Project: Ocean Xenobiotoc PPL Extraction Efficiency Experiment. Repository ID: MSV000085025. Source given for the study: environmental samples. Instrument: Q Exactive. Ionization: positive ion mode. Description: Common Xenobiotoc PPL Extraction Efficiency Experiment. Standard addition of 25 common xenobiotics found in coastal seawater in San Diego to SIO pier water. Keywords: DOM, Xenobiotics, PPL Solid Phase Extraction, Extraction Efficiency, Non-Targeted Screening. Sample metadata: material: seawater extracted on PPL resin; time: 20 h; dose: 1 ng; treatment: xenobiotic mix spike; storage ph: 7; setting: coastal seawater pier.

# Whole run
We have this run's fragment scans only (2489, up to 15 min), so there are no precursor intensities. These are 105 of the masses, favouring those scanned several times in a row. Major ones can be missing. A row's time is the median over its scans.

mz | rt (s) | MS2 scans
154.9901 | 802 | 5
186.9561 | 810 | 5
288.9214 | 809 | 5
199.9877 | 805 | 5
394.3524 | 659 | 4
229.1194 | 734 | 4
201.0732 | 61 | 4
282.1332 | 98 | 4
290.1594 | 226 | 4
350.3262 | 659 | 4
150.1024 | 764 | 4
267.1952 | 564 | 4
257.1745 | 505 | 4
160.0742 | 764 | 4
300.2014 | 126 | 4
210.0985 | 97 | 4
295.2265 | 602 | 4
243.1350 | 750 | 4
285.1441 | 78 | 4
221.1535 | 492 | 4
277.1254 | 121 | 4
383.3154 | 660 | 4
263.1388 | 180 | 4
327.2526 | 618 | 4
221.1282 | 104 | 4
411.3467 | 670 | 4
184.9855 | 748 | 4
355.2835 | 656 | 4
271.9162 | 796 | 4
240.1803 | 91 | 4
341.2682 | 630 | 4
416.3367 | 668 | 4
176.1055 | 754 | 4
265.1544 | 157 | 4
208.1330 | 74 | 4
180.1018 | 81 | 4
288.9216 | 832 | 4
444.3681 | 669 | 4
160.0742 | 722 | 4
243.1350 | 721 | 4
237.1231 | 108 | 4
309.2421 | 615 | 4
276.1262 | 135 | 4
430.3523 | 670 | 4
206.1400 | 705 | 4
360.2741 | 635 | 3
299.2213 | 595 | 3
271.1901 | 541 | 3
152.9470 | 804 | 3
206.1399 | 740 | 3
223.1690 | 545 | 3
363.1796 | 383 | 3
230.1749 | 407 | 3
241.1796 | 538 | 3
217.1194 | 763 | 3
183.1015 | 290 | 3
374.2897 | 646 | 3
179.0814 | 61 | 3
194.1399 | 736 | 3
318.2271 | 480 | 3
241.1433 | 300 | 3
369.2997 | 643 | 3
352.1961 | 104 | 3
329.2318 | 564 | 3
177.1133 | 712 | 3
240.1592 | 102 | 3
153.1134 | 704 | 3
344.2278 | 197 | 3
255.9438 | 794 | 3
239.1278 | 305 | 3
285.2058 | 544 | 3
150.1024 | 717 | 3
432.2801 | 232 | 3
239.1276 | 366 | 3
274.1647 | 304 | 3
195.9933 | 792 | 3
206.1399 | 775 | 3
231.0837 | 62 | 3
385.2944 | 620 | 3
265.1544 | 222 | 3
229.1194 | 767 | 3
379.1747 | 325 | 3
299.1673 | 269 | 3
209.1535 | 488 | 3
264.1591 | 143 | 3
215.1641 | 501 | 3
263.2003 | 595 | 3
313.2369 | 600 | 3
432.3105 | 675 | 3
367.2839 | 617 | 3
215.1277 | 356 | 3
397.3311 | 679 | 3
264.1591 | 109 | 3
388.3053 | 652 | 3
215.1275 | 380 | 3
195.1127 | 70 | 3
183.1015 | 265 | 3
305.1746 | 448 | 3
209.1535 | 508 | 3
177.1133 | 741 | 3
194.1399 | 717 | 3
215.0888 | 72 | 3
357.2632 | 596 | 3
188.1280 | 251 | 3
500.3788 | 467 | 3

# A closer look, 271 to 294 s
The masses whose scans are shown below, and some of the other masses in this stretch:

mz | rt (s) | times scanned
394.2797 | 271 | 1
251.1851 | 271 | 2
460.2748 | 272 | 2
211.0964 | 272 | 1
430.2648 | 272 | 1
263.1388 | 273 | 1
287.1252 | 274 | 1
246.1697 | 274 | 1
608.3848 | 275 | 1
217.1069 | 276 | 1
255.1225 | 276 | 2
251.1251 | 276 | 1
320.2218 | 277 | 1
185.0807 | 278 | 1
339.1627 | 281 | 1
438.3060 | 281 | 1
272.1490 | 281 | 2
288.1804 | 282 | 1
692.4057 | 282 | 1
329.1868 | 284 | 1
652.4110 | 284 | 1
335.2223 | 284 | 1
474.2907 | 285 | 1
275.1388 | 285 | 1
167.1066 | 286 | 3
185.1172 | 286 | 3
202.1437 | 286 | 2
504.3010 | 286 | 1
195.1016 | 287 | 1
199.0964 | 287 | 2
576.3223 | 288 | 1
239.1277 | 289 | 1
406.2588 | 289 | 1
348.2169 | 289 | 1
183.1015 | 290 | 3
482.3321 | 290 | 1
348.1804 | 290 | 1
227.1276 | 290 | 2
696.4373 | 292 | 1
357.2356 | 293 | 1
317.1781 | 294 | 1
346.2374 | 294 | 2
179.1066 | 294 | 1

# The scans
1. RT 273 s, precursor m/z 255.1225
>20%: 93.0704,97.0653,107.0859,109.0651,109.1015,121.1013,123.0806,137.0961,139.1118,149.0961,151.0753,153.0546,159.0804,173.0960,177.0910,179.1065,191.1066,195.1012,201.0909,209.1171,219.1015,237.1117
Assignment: C13H19O5+; most likely C13H18O5 as [M+H]+. No structure assigned. (p = 0.82).
Chance of each structure for C13H18O5 [M+H]+: CC12CCC3CCCC4CC(=O)OC(O1)C34OO2, p=0.18 | CC(=O)C(CC(=O)O)C1=C(O)CC(C)(C)CC1=O, p=0.03 | not listed, p=0.79

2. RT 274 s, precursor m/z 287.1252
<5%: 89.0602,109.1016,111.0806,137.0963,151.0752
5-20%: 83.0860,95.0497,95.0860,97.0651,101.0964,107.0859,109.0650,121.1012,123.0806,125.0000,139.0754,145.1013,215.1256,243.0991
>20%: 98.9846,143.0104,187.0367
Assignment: C10H24O7P+; most likely C10H23O7P as [M+H]+. No structure assigned. (p = 0.83). Class: Organic phosphoric acids and derivatives.
Chance of each structure for C10H23O7P [M+H]+: O=P(OCCO)(OCCO)OCCCCCCO (in silico), p=0.06 | CCCCOCCOP(=O)(OCCO)OCCO (in silico), p=0.05 | not listed, p=0.89

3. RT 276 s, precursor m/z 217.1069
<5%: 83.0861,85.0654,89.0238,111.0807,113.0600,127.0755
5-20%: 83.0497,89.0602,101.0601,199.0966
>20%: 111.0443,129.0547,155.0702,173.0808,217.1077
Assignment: Ion formula C10H17O5+; adduct and structure open. (p = 0.99)

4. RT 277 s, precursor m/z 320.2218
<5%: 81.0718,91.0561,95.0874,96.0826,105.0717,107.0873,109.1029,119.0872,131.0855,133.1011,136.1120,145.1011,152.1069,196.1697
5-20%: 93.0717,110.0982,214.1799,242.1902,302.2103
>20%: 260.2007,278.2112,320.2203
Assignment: Precursor loses C2H2O to 278.2112, C2H4O2 to 260.2007. Small ions: 152.1069 C9H14NO+, 145.1011 C11H13+, 136.1120 C9H14N+, 131.0855 C10H11+. No formula scored well. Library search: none.

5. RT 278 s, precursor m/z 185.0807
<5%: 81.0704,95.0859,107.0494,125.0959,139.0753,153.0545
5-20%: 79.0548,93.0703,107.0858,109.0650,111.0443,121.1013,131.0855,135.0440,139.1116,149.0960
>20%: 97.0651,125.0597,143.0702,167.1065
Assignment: C9H13O4+; most likely C9H12O4 as [M+H]+. No structure assigned. (p = 0.81)

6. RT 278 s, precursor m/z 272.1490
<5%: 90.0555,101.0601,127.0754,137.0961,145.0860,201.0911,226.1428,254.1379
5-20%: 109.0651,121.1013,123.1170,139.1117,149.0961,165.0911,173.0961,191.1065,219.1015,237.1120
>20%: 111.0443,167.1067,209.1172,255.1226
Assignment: Ion formula C13H22NO5+; adduct and structure open. (p = 1.00)

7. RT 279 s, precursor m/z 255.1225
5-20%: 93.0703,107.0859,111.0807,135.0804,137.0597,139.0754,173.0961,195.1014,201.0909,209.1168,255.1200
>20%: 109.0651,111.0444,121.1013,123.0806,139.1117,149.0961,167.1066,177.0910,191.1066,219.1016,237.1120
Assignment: Ion formula C13H19O5+; adduct and structure open. (p = 0.99)

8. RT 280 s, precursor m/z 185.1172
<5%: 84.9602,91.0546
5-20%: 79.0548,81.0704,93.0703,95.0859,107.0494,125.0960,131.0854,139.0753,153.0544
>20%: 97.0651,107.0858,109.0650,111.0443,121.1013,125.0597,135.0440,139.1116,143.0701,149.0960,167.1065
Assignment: Ion formula C10H17O3+; adduct and structure open. (p = 0.99)

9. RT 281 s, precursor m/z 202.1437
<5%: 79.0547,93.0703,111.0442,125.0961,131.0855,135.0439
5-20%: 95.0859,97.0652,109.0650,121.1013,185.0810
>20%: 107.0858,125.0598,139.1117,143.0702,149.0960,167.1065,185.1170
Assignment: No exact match. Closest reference: gamma-Octanolactone, CCCCC1CCC(=O)O1 ([M+NH4]+ 160.1332), shifted by +42.0106 (+C2H2O). Likely C10H16O3, observed as [M+NH4]+. The formula is firmer than the structure.

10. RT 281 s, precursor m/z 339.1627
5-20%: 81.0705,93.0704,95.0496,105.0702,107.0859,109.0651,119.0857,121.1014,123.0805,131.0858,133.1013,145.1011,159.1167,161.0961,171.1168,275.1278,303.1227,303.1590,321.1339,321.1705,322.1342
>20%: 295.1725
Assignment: Best ion formula, uncertain: C17H24NO6+. What was isolated is the M+1 isotope of that ion.

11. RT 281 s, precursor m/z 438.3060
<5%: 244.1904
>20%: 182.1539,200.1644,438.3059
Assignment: C21H44NO8+; most likely C21H43NO8 as [M+H]+. No structure assigned. (p = 0.88).
Chance of each structure for C21H43NO8 [M+H]+: O=C(CCCCCCCCO)NCCOCCOCCOCCOCCOCCO (in silico), p=0.14 | not listed, p=0.86

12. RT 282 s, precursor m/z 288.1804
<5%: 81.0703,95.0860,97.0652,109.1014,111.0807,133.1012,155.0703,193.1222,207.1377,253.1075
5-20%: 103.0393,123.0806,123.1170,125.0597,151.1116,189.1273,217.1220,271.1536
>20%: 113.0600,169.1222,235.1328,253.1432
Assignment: Ion formula C14H26NO5+; adduct and structure open. (p = 1.00)

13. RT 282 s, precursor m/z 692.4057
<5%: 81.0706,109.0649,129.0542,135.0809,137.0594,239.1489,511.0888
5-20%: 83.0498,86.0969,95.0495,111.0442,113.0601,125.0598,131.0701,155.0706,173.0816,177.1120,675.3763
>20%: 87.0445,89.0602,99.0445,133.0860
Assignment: C30H62NO16+; most likely C30H58O16 as [M+NH4]+. No structure assigned. (p = 0.96)

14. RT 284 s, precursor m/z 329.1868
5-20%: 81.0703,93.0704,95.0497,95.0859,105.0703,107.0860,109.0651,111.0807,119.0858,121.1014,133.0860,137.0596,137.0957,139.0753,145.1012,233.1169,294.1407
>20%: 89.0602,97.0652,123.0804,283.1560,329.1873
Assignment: Small ions: 145.1012 C11H13+, 109.0651 C7H9O+, 107.0860 C8H11+, 97.0652 C6H9O+, 89.0602 C4H9O2+. Possible markers: 89.0602 (polyethylene glycol unit). No formula scored well. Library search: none.

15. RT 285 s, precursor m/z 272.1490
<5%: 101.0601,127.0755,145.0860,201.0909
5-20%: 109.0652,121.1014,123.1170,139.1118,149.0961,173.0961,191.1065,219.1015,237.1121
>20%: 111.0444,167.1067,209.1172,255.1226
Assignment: C13H22NO5+; most likely C13H18O5 as [M+NH4]+. No structure assigned. (p = 0.98)

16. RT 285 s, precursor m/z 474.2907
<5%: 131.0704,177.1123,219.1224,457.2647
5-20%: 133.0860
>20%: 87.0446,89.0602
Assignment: C20H44NO11+; most likely C20H40O11 as [M+NH4]+. No structure assigned. (p = 1.00). Class: Organooxygen compounds.
Chance of each structure for C20H40O11 [M+NH4]+: CC(=O)OCCOCCOCCOCCOCCOCCOCCOCCOCCO (in silico), p=0.23 | not listed, p=0.77

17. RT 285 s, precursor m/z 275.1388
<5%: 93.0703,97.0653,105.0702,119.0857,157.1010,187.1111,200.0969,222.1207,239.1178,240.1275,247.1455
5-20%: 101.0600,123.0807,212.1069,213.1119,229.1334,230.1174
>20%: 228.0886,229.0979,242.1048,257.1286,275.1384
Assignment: C15H19N2O3+; most likely C15H18N2O3 as [M+H]+. No structure assigned. (p = 0.90)

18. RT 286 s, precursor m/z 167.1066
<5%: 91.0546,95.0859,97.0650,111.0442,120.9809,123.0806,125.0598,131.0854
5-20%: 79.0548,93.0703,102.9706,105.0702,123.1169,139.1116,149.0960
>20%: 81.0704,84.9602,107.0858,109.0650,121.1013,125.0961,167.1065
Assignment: Comes out with scan 9, and together they fit one molecule, C10H16O3, as [M+NH4]+ there and [M+H-H2O]+ here. So this ion is probably C10H15O2+.

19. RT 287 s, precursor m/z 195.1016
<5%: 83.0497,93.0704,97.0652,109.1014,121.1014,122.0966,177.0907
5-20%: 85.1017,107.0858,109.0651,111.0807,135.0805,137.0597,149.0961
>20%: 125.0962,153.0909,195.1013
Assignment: Ion formula C11H15O3+; adduct and structure open. (p = 1.00)

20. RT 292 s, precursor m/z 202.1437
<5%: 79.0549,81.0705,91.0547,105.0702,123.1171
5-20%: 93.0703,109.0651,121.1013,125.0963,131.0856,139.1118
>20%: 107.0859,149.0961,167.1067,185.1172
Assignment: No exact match. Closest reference: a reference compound, CC(C)(O)C1CC=C(CCO)C(O)C1 ([M+NH4]+ 218.1751), shifted by -16.0313 (-CH4). Ion C10H20NO3+, neutral C10H16O3. The scaffold is a hypothesis.

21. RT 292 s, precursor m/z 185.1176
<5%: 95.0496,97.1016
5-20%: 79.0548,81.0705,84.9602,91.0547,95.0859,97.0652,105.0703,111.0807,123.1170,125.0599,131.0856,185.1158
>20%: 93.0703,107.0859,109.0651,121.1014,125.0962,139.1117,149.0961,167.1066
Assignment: Elutes with scan 9, and the two masses fit one molecule, C10H16O3, as [M+NH4]+ there and [M+H]+ here. The ion is then C10H17O3+.

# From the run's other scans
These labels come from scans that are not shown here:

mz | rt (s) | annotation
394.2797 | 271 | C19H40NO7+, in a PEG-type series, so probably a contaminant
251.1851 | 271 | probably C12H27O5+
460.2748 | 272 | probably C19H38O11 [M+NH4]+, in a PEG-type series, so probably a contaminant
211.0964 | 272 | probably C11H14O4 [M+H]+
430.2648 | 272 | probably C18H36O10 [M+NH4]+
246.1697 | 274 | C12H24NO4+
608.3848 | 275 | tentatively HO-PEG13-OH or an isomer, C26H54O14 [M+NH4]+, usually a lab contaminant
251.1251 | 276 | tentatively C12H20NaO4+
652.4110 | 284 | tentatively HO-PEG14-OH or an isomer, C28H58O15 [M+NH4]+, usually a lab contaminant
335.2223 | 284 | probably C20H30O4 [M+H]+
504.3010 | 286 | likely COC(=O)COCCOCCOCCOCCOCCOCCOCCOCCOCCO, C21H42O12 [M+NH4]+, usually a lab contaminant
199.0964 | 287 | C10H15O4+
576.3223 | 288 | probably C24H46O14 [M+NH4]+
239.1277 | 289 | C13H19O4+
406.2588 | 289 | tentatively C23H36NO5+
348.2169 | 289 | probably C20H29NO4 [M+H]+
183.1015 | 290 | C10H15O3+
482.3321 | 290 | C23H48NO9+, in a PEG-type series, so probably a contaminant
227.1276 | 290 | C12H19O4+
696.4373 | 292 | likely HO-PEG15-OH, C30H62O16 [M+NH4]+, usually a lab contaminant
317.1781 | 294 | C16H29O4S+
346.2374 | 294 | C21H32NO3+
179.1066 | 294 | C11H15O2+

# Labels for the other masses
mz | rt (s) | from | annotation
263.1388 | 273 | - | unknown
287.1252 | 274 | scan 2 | probably C10H23O7P [M+H]+
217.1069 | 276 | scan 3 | C10H17O5+
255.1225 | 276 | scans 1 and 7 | probably C13H18O5 [M+H]+
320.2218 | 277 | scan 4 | unknown
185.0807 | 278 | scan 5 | probably C9H12O4 [M+H]+
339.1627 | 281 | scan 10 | perhaps an isotope peak of C17H24NO6+
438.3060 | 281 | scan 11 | probably C21H43NO8 [M+H]+, in a PEG-type series, so probably a contaminant
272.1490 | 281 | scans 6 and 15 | probably C13H18O5 [M+NH4]+
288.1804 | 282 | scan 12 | C14H26NO5+
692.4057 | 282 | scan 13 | probably C30H58O16 [M+NH4]+
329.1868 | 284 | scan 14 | unknown
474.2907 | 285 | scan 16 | probably C20H40O11 [M+NH4]+
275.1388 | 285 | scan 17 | probably C15H18N2O3 [M+H]+
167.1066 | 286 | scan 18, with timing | probably [M+H-H2O]+ of the molecule that gives 202.1437 (C10H16O3)
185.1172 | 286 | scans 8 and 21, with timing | probably [M+H]+ of the molecule that gives 202.1437 (C10H16O3)
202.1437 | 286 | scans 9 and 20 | probably C10H16O3 [M+NH4]+
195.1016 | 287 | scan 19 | C11H15O3+
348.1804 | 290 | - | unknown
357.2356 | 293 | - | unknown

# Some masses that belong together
- At 286 s, 3 masses probably come from one molecule, C10H16O3: 202.1437 [M+NH4]+, 185.1172 [M+H]+ and 167.1066 [M+H-H2O]+.